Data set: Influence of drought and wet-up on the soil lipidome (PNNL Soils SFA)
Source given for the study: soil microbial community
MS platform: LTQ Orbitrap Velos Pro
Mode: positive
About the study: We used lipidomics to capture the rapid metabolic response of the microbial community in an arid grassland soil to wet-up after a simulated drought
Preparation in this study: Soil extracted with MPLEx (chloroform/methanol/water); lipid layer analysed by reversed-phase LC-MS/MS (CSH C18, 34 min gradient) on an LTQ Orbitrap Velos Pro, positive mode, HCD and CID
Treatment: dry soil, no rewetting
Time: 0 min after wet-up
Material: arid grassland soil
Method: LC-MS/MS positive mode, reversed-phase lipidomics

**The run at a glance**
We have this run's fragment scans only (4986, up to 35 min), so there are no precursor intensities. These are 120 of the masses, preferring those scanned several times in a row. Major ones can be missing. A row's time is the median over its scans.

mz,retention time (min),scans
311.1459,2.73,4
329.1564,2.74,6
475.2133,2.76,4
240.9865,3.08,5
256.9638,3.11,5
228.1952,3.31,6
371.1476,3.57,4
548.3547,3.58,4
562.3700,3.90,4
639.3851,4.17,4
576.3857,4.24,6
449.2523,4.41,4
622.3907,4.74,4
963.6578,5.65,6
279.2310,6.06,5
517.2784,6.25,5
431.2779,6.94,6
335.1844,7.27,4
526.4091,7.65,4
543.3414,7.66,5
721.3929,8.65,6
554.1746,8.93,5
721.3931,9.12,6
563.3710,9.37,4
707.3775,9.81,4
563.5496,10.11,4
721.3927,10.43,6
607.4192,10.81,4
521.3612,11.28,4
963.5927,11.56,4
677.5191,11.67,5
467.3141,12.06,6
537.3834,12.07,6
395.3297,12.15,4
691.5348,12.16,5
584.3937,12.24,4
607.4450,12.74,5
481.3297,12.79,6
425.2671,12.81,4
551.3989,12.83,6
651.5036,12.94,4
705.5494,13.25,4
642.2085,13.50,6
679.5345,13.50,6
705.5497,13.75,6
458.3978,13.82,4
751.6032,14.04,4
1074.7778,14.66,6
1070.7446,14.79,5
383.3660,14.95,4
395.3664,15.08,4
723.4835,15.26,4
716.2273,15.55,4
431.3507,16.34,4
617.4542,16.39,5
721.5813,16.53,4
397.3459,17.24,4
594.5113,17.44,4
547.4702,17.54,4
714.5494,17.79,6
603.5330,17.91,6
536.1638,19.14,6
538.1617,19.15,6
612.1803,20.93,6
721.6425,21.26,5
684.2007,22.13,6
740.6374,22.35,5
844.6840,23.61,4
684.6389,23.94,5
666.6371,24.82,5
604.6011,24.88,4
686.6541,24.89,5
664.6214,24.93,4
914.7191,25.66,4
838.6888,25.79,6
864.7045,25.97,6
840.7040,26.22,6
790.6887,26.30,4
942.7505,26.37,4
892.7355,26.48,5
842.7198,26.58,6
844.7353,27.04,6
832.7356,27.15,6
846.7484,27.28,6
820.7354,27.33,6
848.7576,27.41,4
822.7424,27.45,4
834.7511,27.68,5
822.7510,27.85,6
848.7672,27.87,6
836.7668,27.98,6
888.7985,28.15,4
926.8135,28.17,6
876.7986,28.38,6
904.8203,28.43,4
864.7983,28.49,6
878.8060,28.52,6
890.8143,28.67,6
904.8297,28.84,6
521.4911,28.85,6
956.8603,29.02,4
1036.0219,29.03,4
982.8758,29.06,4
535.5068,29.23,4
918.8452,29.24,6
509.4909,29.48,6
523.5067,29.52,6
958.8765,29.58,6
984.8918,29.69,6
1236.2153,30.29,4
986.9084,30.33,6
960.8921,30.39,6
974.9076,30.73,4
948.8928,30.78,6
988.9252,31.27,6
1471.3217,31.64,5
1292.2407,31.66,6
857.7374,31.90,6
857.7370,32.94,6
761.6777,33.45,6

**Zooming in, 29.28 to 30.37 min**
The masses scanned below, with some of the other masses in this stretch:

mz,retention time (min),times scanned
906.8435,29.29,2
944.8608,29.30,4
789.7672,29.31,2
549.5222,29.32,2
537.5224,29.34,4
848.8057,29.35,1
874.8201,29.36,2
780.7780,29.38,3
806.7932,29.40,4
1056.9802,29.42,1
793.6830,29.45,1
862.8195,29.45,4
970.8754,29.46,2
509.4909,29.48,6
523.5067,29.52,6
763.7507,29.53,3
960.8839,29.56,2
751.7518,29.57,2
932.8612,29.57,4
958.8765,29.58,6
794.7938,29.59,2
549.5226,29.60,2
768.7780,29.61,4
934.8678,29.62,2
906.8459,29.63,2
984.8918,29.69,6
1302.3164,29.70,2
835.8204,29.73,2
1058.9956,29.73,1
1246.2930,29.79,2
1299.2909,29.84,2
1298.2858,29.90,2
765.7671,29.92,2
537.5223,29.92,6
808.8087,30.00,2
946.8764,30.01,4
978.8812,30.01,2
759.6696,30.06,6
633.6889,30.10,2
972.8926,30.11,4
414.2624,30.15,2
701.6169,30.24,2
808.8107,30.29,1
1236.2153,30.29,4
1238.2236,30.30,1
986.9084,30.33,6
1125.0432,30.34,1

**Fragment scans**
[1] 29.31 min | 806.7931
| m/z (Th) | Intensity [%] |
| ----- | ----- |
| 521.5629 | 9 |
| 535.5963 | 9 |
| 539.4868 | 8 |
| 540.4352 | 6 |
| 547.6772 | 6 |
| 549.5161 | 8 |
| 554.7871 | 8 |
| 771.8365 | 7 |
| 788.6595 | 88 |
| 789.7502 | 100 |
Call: Ion formula probably C52H104NO4+. This scan alone may not settle the call.

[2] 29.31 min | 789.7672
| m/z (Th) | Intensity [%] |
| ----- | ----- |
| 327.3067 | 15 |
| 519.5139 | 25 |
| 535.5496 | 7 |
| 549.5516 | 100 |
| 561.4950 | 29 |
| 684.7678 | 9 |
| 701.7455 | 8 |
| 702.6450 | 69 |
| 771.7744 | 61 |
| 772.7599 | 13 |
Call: Ion formula probably C52H101O4+. Another ion of the same compound would help confirm this.

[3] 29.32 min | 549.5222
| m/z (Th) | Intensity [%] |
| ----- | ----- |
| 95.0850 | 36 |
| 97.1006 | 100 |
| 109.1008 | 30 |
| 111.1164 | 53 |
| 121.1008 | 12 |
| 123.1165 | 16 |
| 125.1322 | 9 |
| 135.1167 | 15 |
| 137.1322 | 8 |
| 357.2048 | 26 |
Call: Ion formula probably C36H69O3+. Confidence 0.54.
Peaks: 95.0850 = C7H11+; 97.1006 = C7H13+; 109.1008 = C8H13+; 111.1164 = C8H15+; 121.1008 = C9H13+; 123.1165 = C9H15+; 125.1322 = C9H17+; 135.1167 = C10H15+; 137.1322 = C10H17+

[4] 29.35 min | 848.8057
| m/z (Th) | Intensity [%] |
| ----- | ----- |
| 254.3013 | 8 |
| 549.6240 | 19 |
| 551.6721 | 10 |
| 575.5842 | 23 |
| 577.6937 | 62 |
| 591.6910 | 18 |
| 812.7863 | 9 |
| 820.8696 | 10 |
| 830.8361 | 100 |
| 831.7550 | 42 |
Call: Ion formula probably C54H106NO5+. This scan alone may not settle the call.

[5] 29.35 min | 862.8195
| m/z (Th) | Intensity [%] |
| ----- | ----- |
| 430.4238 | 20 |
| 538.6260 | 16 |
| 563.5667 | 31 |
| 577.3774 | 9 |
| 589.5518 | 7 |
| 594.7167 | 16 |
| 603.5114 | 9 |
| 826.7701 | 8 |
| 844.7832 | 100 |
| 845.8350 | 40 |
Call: Ion formula probably C55H108NO5+.
Peaks: 430.4238 = C26H56NO3+; 589.5518 = C39H73O3+; 844.7832 = C55H104O5+•

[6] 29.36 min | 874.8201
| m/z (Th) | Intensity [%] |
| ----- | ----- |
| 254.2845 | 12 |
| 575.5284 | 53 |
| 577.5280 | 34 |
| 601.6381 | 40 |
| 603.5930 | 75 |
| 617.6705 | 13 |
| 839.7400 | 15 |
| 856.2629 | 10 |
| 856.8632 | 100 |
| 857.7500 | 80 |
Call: Composition C56H108NO5+; not identified further. This scan alone may not settle the call.

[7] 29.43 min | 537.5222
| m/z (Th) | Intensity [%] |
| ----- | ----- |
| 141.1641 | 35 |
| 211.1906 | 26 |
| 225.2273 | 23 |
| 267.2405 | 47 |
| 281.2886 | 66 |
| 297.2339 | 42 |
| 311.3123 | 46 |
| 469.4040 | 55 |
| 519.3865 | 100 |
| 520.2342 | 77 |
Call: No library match. No formula scored well. Low-mass fragments fit 141.1641 C10H21+.

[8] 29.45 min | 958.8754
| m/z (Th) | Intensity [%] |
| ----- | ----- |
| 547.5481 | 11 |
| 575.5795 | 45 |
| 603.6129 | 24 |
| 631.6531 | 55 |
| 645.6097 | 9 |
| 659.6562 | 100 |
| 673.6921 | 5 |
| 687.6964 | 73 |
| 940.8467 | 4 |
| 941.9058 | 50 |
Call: Ion formula probably C61H116NO6+.

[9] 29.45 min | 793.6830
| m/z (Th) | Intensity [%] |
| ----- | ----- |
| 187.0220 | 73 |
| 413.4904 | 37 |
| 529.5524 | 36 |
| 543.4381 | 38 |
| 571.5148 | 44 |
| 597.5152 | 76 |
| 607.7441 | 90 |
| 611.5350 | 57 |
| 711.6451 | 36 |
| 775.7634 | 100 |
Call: Composition C56H89O2+; not identified further. This scan alone may not settle the call. Much of the strong signal is not assigned to this ion.

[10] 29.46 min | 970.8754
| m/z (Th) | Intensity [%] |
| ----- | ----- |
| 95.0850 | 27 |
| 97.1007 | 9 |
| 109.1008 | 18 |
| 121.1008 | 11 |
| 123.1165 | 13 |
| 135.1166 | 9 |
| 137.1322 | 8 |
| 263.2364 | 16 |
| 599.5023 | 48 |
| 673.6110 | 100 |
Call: triacylglycerol; TG 59:4; C62H112O6; [M+NH4]+. Only the total of carbons and double bonds is known.
Peaks: 95.0850 = C7H11+; 97.1007 = C7H13+; 109.1008 = C8H13+; 121.1008 = C9H13+; 123.1165 = C9H15+; 135.1166 = C10H15+; 137.1322 = C10H17+; 263.2364 = C18H31O+; 599.5023 = C39H67O4+; 673.6110 = C44H81O4+

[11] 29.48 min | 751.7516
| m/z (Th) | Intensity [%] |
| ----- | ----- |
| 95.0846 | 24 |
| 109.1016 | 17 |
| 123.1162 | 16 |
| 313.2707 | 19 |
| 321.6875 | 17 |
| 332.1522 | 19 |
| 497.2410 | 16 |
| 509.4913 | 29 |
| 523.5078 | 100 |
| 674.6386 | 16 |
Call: Ion formula probably C49H99O4+. Confidence 0.71.
Peaks: 95.0846 = C7H11+; 109.1016 = C8H13+; 123.1162 = C9H15+; 509.4913 = C33H65O3+; 523.5078 = C34H67O3+

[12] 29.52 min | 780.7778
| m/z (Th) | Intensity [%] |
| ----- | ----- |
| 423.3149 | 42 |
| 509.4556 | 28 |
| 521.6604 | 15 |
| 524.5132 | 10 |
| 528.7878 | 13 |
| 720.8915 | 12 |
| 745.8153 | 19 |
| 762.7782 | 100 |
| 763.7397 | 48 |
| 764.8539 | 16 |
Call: Ion formula probably C50H102NO4+.

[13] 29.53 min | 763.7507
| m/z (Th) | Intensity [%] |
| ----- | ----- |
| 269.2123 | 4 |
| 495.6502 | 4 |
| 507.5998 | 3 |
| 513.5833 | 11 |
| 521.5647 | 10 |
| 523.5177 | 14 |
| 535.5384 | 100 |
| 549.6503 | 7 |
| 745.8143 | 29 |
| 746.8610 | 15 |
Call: Ion formula probably C50H99O4+. This scan alone may not settle the call. Much of the strong signal is not assigned to this ion.

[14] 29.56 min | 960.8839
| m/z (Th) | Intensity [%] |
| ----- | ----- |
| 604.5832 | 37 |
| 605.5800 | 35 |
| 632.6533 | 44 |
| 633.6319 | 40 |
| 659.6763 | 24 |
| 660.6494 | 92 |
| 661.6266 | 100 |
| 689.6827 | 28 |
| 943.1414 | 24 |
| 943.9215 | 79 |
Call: Ion formula probably C61H116NO6+. The selected precursor is its M+2 isotope peak.

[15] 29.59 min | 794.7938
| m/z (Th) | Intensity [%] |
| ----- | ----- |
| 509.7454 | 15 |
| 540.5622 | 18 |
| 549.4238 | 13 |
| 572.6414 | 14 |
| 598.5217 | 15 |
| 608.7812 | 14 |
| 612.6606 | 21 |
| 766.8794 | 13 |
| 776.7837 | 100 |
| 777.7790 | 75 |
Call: A weak lead: Cer 51:0;O3, C51H103NO4, [M+H]+.

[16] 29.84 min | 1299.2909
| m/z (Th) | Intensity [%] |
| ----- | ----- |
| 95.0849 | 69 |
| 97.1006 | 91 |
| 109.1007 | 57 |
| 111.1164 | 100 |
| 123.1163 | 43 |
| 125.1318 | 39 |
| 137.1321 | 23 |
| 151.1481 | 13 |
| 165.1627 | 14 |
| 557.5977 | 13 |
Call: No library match. No formula scored well. Low-mass fragments fit 165.1627 C12H21+, 151.1481 C11H19+, 137.1321 C10H17+, 125.1318 C9H17+, 123.1163 C9H15+, 111.1164 C8H15+, 109.1007 C8H13+, 97.1006 C7H13+, 95.0849 C7H11+.

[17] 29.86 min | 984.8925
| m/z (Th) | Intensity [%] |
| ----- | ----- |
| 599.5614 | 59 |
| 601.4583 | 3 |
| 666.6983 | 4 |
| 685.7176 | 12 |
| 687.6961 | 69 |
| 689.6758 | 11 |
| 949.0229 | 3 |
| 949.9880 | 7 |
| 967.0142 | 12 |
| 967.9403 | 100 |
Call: Ion formula probably C63H118NO6+. Confidence 0.72.
Peaks: 685.7176 = C48H93O+; 687.6961 = C47H91O2+; 689.6758 = C46H89O3+

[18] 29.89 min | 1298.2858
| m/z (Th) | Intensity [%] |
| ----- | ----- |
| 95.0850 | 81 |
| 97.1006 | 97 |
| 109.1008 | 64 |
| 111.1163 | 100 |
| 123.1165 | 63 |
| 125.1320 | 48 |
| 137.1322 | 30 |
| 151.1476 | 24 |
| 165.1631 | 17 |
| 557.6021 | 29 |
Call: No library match. No formula scored well. Low-mass fragments fit 165.1631 C12H21+, 151.1476 C11H19+, 137.1322 C10H17+, 125.1320 C9H17+, 123.1165 C9H15+, 111.1163 C8H15+, 109.1008 C8H13+, 97.1006 C7H13+, 95.0850 C7H11+.

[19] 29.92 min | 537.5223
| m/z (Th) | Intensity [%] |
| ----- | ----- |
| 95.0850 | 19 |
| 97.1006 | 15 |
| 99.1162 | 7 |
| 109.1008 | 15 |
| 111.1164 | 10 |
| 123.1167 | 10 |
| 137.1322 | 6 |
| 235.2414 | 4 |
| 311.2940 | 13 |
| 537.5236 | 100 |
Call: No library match. Ranked ion formulas (unconfirmed): C35H69O3+, score 0.75. The first would be C35H68O3 as [M+H]+. If C35H69O3+: assigned ions: 311.2940 C20H39O2+, 235.2414 C17H31+, 137.1322 C10H17+, 123.1167 C9H15+, 111.1164 C8H15+, 109.1008 C8H13+, 99.1162 C7H15+, 97.1006 C7H13+, 95.0850 C7H11+.

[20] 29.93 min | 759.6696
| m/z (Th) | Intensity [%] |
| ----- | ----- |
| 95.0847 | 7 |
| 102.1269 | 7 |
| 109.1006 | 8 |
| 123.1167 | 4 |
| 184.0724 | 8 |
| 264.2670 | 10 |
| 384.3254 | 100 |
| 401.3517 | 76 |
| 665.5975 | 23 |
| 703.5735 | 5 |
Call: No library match. No formula scored well. Low-mass fragments fit 109.1006 C8H13+, 102.1269 C6H16N+, 95.0847 C7H11+.

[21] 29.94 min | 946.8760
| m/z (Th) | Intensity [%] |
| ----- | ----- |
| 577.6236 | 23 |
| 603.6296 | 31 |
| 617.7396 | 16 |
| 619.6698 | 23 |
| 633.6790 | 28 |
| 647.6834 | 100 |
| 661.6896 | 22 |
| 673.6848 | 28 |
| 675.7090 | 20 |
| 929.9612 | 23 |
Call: Ion formula probably C60H116NO6+.

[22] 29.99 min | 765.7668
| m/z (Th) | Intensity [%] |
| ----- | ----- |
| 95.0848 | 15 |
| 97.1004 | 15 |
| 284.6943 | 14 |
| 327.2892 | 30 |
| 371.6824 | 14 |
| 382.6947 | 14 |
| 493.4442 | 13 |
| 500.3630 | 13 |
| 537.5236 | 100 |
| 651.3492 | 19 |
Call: Ion formula probably C50H101O4+. Confidence 0.55.
Peaks: 95.0848 = C7H11+; 97.1004 = C7H13+; 327.2892 = C20H39O3+; 537.5236 = C35H69O3+

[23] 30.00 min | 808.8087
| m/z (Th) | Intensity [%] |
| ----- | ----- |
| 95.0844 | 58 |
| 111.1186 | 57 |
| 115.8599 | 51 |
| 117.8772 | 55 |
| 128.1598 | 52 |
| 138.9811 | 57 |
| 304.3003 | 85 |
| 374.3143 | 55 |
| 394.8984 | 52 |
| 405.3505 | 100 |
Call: Ion formula probably C52H106NO4+.

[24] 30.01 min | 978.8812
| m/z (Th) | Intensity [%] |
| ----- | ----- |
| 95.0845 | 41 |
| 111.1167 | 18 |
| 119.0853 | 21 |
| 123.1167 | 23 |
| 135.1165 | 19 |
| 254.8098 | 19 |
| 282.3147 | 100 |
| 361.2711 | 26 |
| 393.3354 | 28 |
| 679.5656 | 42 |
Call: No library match. No formula scored well. Low-mass fragments fit 135.1165 C10H15+, 123.1167 C9H15+, 119.0853 C9H11+, 111.1167 C8H15+, 95.0845 C7H11+.

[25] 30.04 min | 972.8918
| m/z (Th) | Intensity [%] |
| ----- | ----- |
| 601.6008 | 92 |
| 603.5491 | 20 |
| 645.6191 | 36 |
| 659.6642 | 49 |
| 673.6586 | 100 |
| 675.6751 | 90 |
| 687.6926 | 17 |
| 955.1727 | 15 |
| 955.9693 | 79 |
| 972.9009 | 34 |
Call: Ion formula probably C62H118NO6+.

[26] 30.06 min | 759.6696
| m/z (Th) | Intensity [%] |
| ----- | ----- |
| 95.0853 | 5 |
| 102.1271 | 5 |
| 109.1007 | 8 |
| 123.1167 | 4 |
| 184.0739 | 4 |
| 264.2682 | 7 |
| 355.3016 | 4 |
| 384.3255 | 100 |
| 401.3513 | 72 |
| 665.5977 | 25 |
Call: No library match. No formula scored well. Low-mass fragments fit 109.1007 C8H13+, 102.1271 C6H16N+.

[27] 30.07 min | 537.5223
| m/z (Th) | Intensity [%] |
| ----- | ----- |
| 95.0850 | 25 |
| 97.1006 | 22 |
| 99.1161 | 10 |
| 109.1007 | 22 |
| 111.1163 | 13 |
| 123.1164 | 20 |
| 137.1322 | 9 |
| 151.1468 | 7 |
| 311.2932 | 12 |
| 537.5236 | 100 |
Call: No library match. Ranked ion formulas (unconfirmed): C35H69O3+, score 0.85. The first would be C35H68O3 as [M+H]+. If C35H69O3+: assigned product ions: 311.2932 C20H39O2+, 151.1468 C11H19+, 137.1322 C10H17+, 123.1164 C9H15+, 111.1163 C8H15+, 109.1007 C8H13+, 99.1161 C7H15+, 97.1006 C7H13+, 95.0850 C7H11+.

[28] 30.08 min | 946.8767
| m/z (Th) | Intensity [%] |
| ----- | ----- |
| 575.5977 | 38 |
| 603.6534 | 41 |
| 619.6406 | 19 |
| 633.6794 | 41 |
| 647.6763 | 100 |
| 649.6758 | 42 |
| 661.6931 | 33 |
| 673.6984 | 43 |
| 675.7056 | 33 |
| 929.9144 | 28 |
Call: Ion formula probably C60H116NO6+.

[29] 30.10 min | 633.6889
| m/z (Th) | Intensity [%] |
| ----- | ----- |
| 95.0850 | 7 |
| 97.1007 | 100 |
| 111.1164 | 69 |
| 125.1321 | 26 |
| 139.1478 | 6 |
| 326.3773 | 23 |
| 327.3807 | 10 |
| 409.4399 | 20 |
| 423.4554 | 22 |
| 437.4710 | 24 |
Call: C44H89O+; most likely C44H88O as [M+H]+. No structure assigned. Confidence 0.86.
Candidates for C44H88O [M+H]+, with the chance of each: 2-dotetracontyloxirane, CCCCCCCCCCCCCCCCCCCCCCCCCCCCCCCCCCCCCCCCCCC1CO1: 0.04; tetratetracontan-22-one, CCCCCCCCCCCCCCCCCCCCCCC(=O)CCCCCCCCCCCCCCCCCCCCC: 0.04; not listed: 0.92
Peaks: 95.0850 = C7H11+; 97.1007 = C7H13+; 111.1164 = C8H15+; 125.1321 = C9H17+; 139.1478 = C10H19+; 409.4399 = C28H57O+; 423.4554 = C29H59O+; 437.4710 = C30H61O+ (loss of C14H28)

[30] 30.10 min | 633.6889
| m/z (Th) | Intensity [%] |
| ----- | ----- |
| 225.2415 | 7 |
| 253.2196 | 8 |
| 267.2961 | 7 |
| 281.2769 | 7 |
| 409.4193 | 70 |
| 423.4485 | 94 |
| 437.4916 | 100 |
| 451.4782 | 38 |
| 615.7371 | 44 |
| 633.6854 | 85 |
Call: Ion formula probably C44H89O+. This scan alone may not settle the call. Much of the strong signal is not assigned to this ion.

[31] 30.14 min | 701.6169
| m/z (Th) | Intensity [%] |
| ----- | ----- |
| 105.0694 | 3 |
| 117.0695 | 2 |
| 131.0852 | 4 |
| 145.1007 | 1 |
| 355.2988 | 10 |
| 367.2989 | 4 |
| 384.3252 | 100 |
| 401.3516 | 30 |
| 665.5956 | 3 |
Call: [M+H]+ of C44H80N2O4; a weak lead is CCCCCCC(O)CCCCCCCCCCC(=O)NCc1cccc(CNC(=O)CCCCCCCCCCC(O)CCCCCC)c1 or something close to it. Confidence 0.53.
Peaks: 355.2988 = C25H39O+; 384.3252 = C26H42NO+; 401.3516 = C26H45N2O+

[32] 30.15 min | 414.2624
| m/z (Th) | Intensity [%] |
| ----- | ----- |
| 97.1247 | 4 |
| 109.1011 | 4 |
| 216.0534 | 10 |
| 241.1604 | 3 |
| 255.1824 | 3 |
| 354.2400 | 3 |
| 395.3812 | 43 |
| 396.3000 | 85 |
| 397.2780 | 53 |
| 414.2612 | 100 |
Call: Composition C25H36NO4+; not identified further. This scan alone may not settle the call. Much of the strong signal is not assigned to this ion.

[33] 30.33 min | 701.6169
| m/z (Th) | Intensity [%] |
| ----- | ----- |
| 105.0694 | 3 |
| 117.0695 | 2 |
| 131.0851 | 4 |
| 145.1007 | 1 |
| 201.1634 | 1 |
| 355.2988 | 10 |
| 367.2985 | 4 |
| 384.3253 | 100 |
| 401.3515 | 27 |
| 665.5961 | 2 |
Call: [M+H]+ of C44H80N2O4; a weak lead is CCCCCCC(O)CCCCCCCCCCC(=O)NCc1cccc(CNC(=O)CCCCCCCCCCC(O)CCCCCC)c1 or something close to it. Confidence 0.53.
Peaks: 355.2988 = C25H39O+; 384.3253 = C26H42NO+; 401.3515 = C26H45N2O+

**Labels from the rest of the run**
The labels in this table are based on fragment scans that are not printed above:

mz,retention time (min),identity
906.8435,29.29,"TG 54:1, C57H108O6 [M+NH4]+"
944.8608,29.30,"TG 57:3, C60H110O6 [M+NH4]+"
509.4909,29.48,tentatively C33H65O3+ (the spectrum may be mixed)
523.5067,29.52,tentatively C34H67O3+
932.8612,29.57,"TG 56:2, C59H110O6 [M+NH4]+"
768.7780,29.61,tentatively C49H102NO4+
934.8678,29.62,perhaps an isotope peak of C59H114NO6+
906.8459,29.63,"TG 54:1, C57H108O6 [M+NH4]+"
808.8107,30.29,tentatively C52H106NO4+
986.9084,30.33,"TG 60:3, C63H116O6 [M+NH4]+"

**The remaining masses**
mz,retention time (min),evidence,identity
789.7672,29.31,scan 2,tentatively C52H101O4+
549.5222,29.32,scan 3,tentatively C36H69O3+
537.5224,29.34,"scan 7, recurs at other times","unlabelled (perhaps background, or a peak's tail)"
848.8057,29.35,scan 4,tentatively C54H106NO5+
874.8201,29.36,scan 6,probably C56H108NO5+
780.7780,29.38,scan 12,tentatively C50H102NO4+
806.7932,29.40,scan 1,tentatively C52H104NO4+
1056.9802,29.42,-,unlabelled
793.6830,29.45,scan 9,probably C56H89O2+ (the spectrum may be mixed)
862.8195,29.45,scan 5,tentatively C55H108NO5+
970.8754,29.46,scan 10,"TG 59:4, C62H112O6 [M+NH4]+"
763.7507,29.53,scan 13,tentatively C50H99O4+ (the spectrum may be mixed)
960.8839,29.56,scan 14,perhaps an isotope peak of C61H116NO6+
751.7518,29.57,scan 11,tentatively C49H99O4+
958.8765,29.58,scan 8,tentatively C61H116NO6+
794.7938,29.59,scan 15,"tentatively Cer 51:0;O3, C51H103NO4 [M+H]+"
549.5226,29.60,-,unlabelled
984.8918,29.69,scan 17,tentatively C63H118NO6+
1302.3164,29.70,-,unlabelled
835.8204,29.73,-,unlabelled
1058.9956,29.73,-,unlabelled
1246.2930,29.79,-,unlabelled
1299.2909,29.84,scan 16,unlabelled
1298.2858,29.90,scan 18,unlabelled
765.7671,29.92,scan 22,tentatively C50H101O4+
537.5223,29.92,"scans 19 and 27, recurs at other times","unlabelled (perhaps background, or a peak's tail)"
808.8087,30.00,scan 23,tentatively C52H106NO4+
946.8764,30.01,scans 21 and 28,tentatively C60H116NO6+
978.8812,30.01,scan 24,unlabelled
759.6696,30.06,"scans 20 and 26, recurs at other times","unlabelled (perhaps background, or a peak's tail)"
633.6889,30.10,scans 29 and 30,probably C44H88O [M+H]+
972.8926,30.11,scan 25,tentatively C62H118NO6+
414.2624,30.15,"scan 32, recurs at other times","probably C25H36NO4+ (the spectrum may be mixed) (perhaps background, or a peak's tail)"
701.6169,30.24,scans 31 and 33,"tentatively CCCCCCC(O)CCCCCCCCCCC(=O)NCc1cccc(CNC(=O)CCCCCCCCCCC(O)CCCCCC)c1 or an isomer, C44H80N2O4 [M+H]+, usually a lab contaminant"
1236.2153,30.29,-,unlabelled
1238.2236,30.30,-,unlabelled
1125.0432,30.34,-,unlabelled